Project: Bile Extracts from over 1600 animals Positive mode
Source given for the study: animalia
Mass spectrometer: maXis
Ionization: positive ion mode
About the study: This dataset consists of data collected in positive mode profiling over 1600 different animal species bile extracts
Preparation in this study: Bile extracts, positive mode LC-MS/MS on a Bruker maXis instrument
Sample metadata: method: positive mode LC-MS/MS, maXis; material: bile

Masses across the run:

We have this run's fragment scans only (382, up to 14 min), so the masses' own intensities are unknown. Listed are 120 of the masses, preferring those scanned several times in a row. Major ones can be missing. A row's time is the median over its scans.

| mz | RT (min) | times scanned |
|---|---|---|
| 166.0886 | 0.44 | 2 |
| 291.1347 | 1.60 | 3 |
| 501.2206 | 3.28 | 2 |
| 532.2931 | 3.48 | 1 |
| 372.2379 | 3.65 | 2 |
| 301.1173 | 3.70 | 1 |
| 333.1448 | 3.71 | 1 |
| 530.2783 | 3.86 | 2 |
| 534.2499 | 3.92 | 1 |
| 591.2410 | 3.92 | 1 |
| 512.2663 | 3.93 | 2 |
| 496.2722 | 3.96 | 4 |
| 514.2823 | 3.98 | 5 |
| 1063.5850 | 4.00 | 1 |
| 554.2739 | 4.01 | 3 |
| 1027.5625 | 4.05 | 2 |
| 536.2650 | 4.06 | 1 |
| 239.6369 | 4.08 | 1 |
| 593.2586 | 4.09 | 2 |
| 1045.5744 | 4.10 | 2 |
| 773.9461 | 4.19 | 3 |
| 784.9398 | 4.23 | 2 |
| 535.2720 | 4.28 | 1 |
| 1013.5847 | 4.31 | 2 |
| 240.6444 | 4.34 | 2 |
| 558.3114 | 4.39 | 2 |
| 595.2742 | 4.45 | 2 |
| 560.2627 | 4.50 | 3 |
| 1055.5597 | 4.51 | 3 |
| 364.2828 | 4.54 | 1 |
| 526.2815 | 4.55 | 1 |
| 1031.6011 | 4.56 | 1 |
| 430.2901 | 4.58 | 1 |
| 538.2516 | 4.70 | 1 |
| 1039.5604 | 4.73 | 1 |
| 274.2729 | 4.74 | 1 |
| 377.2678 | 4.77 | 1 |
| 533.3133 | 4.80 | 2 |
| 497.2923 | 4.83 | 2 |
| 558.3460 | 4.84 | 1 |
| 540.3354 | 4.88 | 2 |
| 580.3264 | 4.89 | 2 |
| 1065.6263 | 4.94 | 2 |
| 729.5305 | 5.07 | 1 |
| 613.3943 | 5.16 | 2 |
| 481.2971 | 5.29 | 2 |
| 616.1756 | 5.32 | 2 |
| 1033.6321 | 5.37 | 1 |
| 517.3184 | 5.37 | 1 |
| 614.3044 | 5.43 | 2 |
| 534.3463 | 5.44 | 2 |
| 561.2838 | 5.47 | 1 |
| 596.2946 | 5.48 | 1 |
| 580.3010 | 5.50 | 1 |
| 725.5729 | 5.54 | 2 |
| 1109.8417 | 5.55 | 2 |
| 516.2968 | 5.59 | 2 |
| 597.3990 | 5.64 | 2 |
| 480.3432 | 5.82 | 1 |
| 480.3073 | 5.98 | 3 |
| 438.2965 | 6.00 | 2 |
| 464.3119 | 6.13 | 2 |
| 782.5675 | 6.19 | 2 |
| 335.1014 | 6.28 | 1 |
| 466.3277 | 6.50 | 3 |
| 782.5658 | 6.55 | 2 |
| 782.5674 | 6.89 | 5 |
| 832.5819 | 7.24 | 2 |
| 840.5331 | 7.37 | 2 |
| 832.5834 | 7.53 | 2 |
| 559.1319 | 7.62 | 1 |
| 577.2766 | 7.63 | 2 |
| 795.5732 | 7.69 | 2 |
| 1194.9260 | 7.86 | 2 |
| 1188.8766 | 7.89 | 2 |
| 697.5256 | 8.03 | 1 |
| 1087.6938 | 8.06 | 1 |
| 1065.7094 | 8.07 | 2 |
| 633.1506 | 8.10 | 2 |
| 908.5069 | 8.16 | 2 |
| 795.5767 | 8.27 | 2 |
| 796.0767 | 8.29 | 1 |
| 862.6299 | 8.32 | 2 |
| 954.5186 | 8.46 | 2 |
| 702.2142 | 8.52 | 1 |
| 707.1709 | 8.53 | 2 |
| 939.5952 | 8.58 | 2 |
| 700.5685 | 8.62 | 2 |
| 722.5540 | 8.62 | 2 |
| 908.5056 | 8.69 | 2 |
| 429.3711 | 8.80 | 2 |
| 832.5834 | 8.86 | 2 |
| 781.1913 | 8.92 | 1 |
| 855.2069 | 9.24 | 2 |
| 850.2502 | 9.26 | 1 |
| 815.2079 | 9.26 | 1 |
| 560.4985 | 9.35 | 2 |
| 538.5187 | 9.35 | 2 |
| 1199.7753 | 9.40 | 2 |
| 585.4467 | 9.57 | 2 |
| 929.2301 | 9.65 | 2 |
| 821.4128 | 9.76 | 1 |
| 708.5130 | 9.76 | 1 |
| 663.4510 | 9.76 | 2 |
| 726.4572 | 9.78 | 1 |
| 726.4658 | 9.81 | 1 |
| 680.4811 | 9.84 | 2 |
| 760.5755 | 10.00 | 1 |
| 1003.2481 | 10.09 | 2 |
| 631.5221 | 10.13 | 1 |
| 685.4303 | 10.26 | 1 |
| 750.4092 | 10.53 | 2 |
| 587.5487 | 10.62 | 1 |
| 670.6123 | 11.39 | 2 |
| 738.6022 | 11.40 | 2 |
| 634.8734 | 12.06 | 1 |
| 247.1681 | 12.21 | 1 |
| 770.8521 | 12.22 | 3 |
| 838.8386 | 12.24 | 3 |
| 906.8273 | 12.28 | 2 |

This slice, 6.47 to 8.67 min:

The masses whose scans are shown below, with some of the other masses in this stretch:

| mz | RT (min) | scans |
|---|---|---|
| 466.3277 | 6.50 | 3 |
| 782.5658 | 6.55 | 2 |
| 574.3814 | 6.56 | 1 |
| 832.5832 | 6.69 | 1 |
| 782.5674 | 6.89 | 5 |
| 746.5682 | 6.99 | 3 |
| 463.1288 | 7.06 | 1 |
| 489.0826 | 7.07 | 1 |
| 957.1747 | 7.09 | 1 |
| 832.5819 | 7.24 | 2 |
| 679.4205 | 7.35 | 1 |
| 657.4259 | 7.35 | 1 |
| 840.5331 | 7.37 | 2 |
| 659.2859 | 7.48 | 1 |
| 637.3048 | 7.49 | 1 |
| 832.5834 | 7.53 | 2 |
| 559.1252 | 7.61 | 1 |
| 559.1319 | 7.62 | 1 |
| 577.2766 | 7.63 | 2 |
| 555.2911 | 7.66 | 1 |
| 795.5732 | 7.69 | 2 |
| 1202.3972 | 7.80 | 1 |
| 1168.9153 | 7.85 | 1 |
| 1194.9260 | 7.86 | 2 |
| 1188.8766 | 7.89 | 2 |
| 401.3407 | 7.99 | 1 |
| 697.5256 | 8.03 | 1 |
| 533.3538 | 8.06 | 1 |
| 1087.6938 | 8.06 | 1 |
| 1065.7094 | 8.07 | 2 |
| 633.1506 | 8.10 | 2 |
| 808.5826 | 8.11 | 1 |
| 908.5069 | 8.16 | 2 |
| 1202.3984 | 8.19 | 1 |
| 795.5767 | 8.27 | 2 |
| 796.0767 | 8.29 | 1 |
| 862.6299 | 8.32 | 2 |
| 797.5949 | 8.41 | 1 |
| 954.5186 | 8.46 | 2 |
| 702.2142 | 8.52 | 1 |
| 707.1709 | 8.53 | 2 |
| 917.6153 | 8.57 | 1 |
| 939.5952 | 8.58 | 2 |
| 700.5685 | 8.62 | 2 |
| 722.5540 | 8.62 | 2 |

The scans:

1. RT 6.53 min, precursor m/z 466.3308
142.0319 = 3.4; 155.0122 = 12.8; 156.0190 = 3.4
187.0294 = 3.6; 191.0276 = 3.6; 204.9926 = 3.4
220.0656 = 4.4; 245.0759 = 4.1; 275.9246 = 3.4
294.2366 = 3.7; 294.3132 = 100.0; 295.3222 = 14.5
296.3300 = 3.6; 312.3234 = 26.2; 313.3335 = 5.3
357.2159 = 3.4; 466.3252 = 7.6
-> Likely formula C23H48NO6P ([M+H]+, ion C23H49NO6P+). (p = 0.96).
Structure candidates for C23H48NO6P [M+H]+, most likely first: 0.09 CCCCCCCCC=CCCCCCCCCNCCOP(=O)(O)OCC(O)CO (in silico); 0.91 other
Peak formulas, by exact mass: 466.3252 precursor; 312.3234 C20H42NO+; 294.3132 C20H40N+

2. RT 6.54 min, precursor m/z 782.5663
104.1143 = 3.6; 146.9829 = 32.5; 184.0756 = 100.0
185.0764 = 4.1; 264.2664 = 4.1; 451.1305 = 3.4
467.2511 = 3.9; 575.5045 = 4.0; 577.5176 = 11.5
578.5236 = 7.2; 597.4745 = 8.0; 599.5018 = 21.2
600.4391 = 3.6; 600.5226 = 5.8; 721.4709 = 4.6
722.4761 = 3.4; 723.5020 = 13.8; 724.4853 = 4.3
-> Ion formula C42H82NNaO8P+; adduct and structure open. (p = 0.97). Likely class: Glycerophospholipids.
Peak formulas, by exact mass: 724.4853 C38H72NNaO8P+ (C4H10 lost); 184.0756 C12H10NO+

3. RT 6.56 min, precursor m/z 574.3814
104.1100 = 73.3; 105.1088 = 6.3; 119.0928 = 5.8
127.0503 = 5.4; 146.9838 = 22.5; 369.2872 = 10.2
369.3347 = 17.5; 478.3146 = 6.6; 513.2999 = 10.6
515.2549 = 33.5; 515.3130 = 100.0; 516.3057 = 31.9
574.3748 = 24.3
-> Likely formula C28H58NO7P ([M+Na]+, ion C28H58NNaO7P+). (p = 0.93). Likely class: Glycerophospholipids.
Peak formulas, by exact mass: 516.3057 C24H48NNaO7P+ (C4H10 lost); 515.3130 C25H49NaO7P+ (C3H9N lost); 369.3347 C23H45O3+; 146.9838 C4H4O4P+

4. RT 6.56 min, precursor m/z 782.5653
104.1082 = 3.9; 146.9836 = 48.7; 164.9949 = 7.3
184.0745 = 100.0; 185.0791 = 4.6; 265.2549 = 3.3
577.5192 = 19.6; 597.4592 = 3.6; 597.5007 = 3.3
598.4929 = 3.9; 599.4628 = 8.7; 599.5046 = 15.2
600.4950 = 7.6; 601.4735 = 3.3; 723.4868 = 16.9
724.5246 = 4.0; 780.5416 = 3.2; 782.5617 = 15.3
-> Ion formula C42H82NNaO8P+; adduct and structure open. (p = 0.97). Likely class: Glycerophospholipids.
Peak formulas, by exact mass: 782.5617 precursor; 723.4868 C39H73NaO8P+ (C3H9N lost); 600.4950 C36H67NNaO4+; 146.9836 C4H4O4P+

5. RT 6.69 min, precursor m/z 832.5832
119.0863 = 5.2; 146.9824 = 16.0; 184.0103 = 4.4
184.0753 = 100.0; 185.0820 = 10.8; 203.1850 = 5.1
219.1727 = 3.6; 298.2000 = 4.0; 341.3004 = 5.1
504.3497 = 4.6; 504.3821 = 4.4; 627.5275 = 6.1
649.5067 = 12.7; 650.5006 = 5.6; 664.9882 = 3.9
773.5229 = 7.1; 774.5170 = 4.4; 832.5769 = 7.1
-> Likely formula C48H82NO8P ([M+H]+, ion C48H83NO8P+). (p = 0.84). Likely class: Glycerophospholipids.
Peak formulas, by exact mass: 832.5769 precursor; 185.0820 C9H13O4+; 184.0753 C12H10NO+; 146.9824 C4H4O4P+; 119.0863 C9H11+

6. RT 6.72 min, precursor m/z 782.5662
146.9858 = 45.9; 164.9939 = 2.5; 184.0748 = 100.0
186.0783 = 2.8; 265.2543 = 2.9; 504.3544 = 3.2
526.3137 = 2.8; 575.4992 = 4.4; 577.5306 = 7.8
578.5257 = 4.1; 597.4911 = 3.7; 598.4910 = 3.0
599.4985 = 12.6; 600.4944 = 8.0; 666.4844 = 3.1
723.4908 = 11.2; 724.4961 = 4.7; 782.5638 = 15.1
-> Ion formula C42H82NNaO8P+; adduct and structure open. (p = 0.97). Likely class: Glycerophospholipids.
Peak formulas, by exact mass: 782.5638 precursor; 723.4908 C39H73NaO8P+ (C3H9N lost); 600.4944 C36H67NNaO4+

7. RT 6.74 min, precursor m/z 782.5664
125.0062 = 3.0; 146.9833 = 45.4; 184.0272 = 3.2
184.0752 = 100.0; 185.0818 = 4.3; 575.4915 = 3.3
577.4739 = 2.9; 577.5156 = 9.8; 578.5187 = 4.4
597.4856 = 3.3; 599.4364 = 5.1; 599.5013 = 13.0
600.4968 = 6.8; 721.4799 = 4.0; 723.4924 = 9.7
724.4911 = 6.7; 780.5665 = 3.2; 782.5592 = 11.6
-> Ion formula C42H82NNaO8P+; adduct and structure open. (p = 0.97). Likely class: Glycerophospholipids.
Peak formulas, by exact mass: 782.5592 precursor; 724.4911 C38H72NNaO8P+ (C4H10 lost); 723.4924 C39H73NaO8P+ (C3H9N lost); 600.4968 C36H67NNaO4+; 185.0818 C9H13O4+; 184.0752 C12H10NO+; 146.9833 C4H4O4P+

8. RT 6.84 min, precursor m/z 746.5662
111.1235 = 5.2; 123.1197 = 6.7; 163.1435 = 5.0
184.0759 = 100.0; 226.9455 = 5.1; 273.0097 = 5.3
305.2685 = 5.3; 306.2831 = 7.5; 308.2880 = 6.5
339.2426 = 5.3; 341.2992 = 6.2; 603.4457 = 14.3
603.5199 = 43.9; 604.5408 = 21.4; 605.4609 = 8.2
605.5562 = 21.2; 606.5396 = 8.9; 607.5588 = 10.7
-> Ion formula C41H81NO8P+; adduct and structure open. (p = 1.00). Likely class: Glycerophospholipids.
Peak formulas, by exact mass: 604.5408 C35H75NO4P+; 305.2685 C17H37O4+; 184.0759 C12H10NO+

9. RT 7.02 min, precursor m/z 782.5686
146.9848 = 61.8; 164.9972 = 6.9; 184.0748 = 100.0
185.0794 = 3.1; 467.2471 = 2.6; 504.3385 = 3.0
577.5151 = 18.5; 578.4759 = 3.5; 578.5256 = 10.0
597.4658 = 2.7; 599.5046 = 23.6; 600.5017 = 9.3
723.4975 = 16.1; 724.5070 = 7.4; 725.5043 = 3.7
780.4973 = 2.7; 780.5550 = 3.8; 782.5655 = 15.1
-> Ion formula C42H82NNaO8P+; adduct and structure open. (p = 0.97).
Peak formulas, by exact mass: 782.5655 precursor; 723.4975 C39H73NaO8P+ (C3H9N lost); 146.9848 C4H4O4P+

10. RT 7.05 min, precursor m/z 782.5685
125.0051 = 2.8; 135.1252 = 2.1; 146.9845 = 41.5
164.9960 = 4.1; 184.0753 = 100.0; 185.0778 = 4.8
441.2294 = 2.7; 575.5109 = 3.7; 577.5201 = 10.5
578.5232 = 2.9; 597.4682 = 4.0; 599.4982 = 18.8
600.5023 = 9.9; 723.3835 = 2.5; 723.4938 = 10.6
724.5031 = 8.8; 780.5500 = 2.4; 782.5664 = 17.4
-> Ion formula C42H82NNaO8P+; adduct and structure open. (p = 0.97). Likely class: Glycerophospholipids.
Peak formulas, by exact mass: 782.5664 precursor; 723.4938 C39H73NaO8P+ (C3H9N lost); 184.0753 C12H10NO+; 146.9845 C4H4O4P+

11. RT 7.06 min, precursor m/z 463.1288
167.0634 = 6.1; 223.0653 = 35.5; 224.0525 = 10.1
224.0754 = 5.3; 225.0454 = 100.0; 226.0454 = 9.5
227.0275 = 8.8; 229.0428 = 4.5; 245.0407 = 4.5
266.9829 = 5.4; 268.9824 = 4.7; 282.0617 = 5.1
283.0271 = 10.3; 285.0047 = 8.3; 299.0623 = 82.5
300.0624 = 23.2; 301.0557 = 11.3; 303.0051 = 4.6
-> Likely siloxane background ion. (p = 0.95)

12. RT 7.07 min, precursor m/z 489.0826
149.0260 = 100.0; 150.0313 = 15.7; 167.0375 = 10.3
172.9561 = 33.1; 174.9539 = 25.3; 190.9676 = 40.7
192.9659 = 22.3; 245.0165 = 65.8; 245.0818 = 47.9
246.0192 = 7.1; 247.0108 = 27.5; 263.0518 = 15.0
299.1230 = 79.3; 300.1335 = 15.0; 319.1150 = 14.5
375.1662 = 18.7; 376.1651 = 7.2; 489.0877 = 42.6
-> Likely formula C23H24Cl2O6 ([M+Na]+, ion C23H24Cl2NaO6+). (p = 0.96). Likely class: Benzene and substituted derivatives.
Peak formulas, by exact mass: 489.0877 precursor; 299.1230 C16H20NaO4+; 263.0518 C11H12NaO6+; 190.9676 C7H5Cl2O2+; 172.9561 C7H3Cl2O+; 167.0375 C7H13Cl2+

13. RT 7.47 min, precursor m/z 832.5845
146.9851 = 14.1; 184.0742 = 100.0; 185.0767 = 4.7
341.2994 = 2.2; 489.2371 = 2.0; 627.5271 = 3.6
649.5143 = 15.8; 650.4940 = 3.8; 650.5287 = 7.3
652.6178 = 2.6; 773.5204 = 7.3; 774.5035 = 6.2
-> Ion formula probably C46H84NNaO8P+. (p = 0.61). Likely class: Glycerophospholipids.
Peak formulas, by exact mass: 774.5035 C42H74NNaO8P+ (C4H10 lost); 146.9851 C4H4O4P+

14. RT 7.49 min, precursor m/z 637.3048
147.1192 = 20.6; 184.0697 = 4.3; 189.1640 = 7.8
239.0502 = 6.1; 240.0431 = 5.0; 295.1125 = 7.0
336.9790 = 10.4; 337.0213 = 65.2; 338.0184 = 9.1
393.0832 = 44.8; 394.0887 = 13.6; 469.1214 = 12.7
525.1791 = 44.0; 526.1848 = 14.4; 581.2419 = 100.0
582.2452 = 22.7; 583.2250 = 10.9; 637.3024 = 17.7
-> Ion formula probably C33H51O8P2+. (p = 0.58).
Structure candidates for C33H50O8P2 [M+H]+, most likely first: 0.47 CC(C)(C)c1ccc(OP2(=O)OCC3(CO2)COP(=O)(Oc2ccc(C(C)(C)C)cc2C(C)(C)C)OC3)c(C(C)(C)C)c1; 0.53 other
Peak formulas, by exact mass: 637.3024 precursor; 581.2419 C29H43O8P2+ (C4H8 lost); 525.1791 C25H35O8P2+; 469.1214 C21H27O8P2+; 393.0832 C15H23O8P2+; 295.1125 C22H15O+; 189.1640 C14H21+

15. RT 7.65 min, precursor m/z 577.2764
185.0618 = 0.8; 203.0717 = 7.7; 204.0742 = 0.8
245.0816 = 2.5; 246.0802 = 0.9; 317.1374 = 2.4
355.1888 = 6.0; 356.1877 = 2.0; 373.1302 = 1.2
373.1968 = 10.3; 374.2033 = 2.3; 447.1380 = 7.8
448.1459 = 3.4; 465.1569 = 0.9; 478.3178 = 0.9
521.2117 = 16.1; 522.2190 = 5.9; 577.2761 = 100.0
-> Likely formula C32H42O8 ([M+Na]+, ion C32H42NaO8+). (p = 0.92).
Peak formulas, by exact mass: 577.2761 precursor; 521.2117 C28H34NaO8+ (C4H8 lost); 447.1380 C24H24NaO7+; 373.1302 C20H21O7+; 245.0816 C14H13O4+; 203.0717 C12H11O3+

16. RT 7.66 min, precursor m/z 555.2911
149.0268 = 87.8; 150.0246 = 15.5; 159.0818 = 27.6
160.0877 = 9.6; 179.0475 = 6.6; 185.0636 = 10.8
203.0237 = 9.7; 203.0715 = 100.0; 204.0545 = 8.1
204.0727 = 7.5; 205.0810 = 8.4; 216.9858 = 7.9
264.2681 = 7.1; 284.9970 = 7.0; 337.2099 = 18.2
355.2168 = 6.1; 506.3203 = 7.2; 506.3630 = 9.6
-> Comes out with scan 15, and together they fit one molecule, C32H42O8, as [M+Na]+ there and [M+H]+ here. Going by this scan only: Ion formula probably C27H48NaO8S+. This scan alone may not settle the call. (p = 0.71).
Peak formulas, by exact mass: 355.2168 C16H35O6S+; 149.0268 C5H9O3S+

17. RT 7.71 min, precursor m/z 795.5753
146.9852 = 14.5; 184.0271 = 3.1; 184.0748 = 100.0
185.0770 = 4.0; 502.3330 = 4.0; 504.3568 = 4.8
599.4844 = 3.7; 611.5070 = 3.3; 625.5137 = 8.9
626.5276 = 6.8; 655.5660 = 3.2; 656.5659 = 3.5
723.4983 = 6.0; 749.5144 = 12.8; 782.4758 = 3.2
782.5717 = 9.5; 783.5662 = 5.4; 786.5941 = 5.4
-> Ion formula probably C45H81NO8P+.

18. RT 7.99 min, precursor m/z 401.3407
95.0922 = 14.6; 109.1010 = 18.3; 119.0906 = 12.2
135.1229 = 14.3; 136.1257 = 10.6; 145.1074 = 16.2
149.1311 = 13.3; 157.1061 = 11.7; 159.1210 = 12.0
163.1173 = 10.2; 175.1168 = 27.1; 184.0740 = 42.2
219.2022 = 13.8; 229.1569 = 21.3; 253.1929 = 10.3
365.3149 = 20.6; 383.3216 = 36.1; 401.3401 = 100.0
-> Small ions: 109.1010 C8H13+. No formula scored well. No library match.

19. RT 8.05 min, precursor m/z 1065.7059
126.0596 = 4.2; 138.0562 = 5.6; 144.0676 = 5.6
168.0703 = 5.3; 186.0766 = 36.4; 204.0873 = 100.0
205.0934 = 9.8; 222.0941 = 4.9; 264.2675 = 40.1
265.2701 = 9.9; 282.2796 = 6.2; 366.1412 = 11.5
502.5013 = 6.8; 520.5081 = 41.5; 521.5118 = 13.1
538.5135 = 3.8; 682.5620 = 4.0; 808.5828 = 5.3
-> Tentatively CCCCCCCCCCCCCC=CC(O)C(COC1OC(CO)C(OC2OC(CO)C(O)C(OC3OC(CO)C(O)C(O)C3NC(C)=O)C2O)C(O)C1O)NC(=O)CCCCCCCCCCCCCCC or a related isomer (C54H100N2O18, [M+H]+). (p = 0.52). Likely class: Sphingolipids.
Structure candidates for C54H100N2O18 [M+H]+, most likely first: 0.18 CCCCCCCCCCCCCC=CC(O)C(COC1OC(CO)C(OC2OC(CO)C(O)C(OC3OC(CO)C(O)C(O)C3NC(C)=O)C2O)C(O)C1O)NC(=O)CCCCCCCCCCCCCCC; 0.17 GA2 d18:1/16:0, CCCCCCCCCCCCCC=CC(O)C(COC1OC(CO)C(OC2OC(CO)C(OC3OC(CO)C(O)C(O)C3NC(C)=O)C(O)C2O)C(O)C1O)NC(=O)CCCCCCCCCCCCCCC; 0.65 other
Peak formulas, by exact mass: 808.5828 C42H82NO13+; 502.5013 C34H64NO+; 282.2796 C18H36NO+; 264.2675 C18H34N+; 204.0873 C8H14NO5+; 186.0766 C8H12NO4+; 138.0562 C7H8NO2+

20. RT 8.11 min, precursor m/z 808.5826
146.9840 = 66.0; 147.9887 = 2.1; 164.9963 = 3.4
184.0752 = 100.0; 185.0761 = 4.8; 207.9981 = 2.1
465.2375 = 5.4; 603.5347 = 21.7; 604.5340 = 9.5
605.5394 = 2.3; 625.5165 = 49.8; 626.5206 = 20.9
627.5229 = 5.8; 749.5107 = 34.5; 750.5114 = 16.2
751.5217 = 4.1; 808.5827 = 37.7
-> Ion formula probably C44H84NNaO8P+. (p = 0.81). Likely class: Glycerophospholipids. This scan alone may not settle the call.
Peak formulas, by exact mass: 808.5827 precursor; 751.5217 C41H77NaO8P+ (C3H7N lost); 749.5107 C41H75NaO8P+ (C3H9N lost); 465.2375 C23H39NaO6P+; 184.0752 C12H10NO+; 146.9840 C4H4O4P+

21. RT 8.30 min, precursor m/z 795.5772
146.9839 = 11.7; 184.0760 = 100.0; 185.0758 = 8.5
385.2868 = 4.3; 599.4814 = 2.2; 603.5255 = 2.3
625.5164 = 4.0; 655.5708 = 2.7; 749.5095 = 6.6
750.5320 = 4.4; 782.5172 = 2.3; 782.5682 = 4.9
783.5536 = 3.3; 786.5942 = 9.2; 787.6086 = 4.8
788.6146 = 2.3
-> Ion formula probably C45H81NO8P+.

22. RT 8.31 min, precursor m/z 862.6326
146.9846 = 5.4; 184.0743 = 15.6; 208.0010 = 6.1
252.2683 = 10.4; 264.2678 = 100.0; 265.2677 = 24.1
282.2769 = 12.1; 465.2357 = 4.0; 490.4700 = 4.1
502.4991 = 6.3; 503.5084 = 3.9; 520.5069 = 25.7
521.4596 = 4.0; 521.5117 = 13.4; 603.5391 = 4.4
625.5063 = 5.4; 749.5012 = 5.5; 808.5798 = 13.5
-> Probably PC 42:6, C50H88NO8P, as [M+H]+. This scan alone may not settle the call. (p = 0.71).
Peak formulas, by exact mass: 808.5798 C46H83NO8P+ (C4H6 lost); 603.5391 C39H71O4+; 521.5117 C38H65+; 520.5069 C34H66NO2+; 502.4991 C34H64NO+; 282.2769 C18H36NO+; 264.2678 C18H34N+; 252.2683 C17H34N+; 146.9846 C4H4O4P+

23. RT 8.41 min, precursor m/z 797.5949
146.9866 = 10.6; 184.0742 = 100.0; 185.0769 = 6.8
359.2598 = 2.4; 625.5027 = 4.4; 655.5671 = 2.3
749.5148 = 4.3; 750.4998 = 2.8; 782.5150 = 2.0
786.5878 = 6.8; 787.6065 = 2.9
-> Ion formula probably C45H83NO8P+.

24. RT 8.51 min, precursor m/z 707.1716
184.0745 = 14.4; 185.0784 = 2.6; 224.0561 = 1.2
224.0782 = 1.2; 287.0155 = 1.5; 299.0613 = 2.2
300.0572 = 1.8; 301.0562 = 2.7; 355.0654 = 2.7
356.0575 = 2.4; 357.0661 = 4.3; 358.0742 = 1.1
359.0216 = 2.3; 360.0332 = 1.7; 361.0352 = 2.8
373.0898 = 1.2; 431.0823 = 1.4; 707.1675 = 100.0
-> Likely siloxane background ion. This scan alone may not settle the call. (p = 0.93)

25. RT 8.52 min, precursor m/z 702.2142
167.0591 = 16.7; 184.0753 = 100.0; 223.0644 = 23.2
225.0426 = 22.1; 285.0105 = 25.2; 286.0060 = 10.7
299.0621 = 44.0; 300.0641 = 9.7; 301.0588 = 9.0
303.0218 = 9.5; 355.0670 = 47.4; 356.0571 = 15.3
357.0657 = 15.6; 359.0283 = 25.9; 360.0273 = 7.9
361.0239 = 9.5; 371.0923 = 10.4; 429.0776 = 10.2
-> Likely siloxane background ion. (p = 0.95)

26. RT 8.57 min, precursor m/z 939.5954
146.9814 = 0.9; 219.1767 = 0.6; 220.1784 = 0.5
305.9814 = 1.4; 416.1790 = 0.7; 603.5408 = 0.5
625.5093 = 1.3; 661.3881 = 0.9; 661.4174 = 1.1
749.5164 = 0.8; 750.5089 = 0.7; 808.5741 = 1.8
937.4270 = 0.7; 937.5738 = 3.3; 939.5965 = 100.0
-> Ion formula probably C51H88O13P+. This scan alone may not settle the call.

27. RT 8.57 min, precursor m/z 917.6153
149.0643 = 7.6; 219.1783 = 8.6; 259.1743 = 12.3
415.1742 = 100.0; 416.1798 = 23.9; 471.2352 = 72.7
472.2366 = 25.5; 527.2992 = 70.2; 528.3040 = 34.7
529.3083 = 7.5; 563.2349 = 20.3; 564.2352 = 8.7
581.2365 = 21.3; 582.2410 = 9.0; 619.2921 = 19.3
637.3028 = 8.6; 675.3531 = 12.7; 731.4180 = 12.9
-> [M+H]+ of C56H84O10; best candidate, uncertain: CC(C)(C)c1cc(CCC(=O)OCC(CO)(COC(=O)CCc2cc(C(C)(C)C)c(O)c(C(C)(C)C)c2)COC(=O)CCc2cc(C(C)(C)C)c(O)c(C(C)(C)C)c2)cc(C(C)(C)C)c1O. This scan alone may not settle the call. (p = 0.68).
Structure candidates for C56H84O10 [M+H]+, most likely first: 0.68 CC(C)(C)c1cc(CCC(=O)OCC(CO)(COC(=O)CCc2cc(C(C)(C)C)c(O)c(C(C)(C)C)c2)COC(=O)CCc2cc(C(C)(C)C)c(O)c(C(C)(C)C)c2)cc(C(C)(C)C)c1O; 0.32 other
Peak formulas, by exact mass: 731.4180 C44H59O9+; 675.3531 C40H51O9+; 637.3028 C36H45O10+; 619.2921 C36H43O9+; 581.2365 C32H37O10+; 527.2992 C31H43O7+; 415.1742 C23H27O7+

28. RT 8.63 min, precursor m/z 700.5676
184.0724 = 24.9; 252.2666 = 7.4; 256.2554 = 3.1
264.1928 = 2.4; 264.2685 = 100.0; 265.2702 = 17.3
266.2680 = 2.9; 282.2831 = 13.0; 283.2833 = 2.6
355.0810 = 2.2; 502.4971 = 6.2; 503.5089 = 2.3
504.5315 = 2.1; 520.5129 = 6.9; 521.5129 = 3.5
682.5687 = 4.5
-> [M+H]+ of HexCer 18:1;O2/16:0, C40H77NO8 (rule-based lipid annotation).
Peak formulas, by exact mass: 520.5129 C34H66NO2+; 502.4971 C34H64NO+; 264.2685 C18H34N+; 252.2666 C17H34N+

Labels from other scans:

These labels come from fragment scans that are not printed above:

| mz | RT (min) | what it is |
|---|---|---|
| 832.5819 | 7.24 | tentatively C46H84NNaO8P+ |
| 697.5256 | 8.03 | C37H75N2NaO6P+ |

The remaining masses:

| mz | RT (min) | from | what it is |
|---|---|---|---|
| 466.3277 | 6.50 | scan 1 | probably C23H48NO6P [M+H]+ |
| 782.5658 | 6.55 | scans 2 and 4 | C42H82NNaO8P+ |
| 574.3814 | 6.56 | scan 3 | probably C28H58NO7P [M+Na]+ |
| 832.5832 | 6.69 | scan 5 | probably C48H82NO8P [M+H]+ |
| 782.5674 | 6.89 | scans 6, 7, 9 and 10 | C42H82NNaO8P+ |
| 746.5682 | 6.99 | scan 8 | C41H81NO8P+ |
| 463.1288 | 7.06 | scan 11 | probably a siloxane background ion |
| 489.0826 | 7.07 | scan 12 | probably C23H24Cl2O6 [M+Na]+ |
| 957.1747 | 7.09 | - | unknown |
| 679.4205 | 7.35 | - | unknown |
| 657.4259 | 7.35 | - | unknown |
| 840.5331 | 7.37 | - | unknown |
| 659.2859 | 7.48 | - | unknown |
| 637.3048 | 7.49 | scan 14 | tentatively C33H51O8P2+ |
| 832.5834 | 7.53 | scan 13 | tentatively C46H84NNaO8P+ |
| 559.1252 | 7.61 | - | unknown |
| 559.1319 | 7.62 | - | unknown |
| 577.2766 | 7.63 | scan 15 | probably C32H42O8 [M+Na]+ |
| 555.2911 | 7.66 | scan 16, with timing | tentatively C27H48NaO8S+, though it may just be [M+H]+ of the molecule that gives 577.2766 (C32H42O8) |
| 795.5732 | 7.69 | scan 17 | perhaps an isotope peak of C45H81NO8P+ |
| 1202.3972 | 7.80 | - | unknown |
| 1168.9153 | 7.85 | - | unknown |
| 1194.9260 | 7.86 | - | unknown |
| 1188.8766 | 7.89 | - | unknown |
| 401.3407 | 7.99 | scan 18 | unknown |
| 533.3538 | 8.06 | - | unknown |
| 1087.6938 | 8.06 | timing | probably [M+Na]+ of the molecule that gives 1065.7094 (C54H100N2O18) |
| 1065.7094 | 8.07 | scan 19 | tentatively CCCCCCCCCCCCCC=CC(O)C(COC1OC(CO)C(OC2OC(CO)C(O)C(OC3OC(CO)C(O)C(O)C3NC(C)=O)C2O)C(O)C1O)NC(=O)CCCCCCCCCCCCCCC or an isomer, C54H100N2O18 [M+H]+ |
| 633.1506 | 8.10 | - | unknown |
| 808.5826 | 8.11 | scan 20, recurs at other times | tentatively C44H84NNaO8P+ (perhaps background, or a peak's tail) |
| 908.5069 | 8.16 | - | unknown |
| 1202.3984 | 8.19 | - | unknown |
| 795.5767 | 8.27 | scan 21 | perhaps an isotope peak of C45H81NO8P+ |
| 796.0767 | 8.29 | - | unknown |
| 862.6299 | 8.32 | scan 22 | likely PC 42:6, C50H88NO8P [M+H]+ |
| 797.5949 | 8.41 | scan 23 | perhaps an isotope peak of C45H83NO8P+ |
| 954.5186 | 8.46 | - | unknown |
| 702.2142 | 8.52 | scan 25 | probably a siloxane background ion |
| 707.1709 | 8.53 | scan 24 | probably a siloxane background ion |
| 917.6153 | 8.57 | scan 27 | tentatively CC(C)(C)c1cc(CCC(=O)OCC(CO)(COC(=O)CCc2cc(C(C)(C)C)c(O)c(C(C)(C)C)c2)COC(=O)CCc2cc(C(C)(C)C)c(O)c(C(C)(C)C)c2)cc(C(C)(C)C)c1O, C56H84O10 [M+H]+, usually a lab contaminant |
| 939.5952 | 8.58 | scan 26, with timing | tentatively C51H88O13P+, though it may just be [M+Na]+ of the molecule that gives 917.6153 (C56H84O10), usually a lab contaminant |
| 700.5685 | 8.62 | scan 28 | HexCer 18:1;O2/16:0, C40H77NO8 [M+H]+ |
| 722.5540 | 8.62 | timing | probably [M+Na]+ of the molecule that gives 700.5685 (HexCer 18:1;O2/16:0) |

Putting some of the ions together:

- At 8.07 min, 2 masses probably come from one molecule, tentatively CCCCCCCCCCCCCC=CC(O)C(COC1OC(CO)C(OC2OC(CO)C(O)C(OC3OC(CO)C(O)C(O)C3NC(C)=O)C2O)C(O)C1O)NC(=O)CCCCCCCCCCCCCCC or an isomer (C54H100N2O18): 1065.7094 [M+H]+ and 1087.6938 [M+Na]+.
- At 8.62 min, 2 masses probably come from one molecule, HexCer 18:1;O2/16:0 (C40H77NO8): 700.5685 [M+H]+ and 722.5540 [M+Na]+.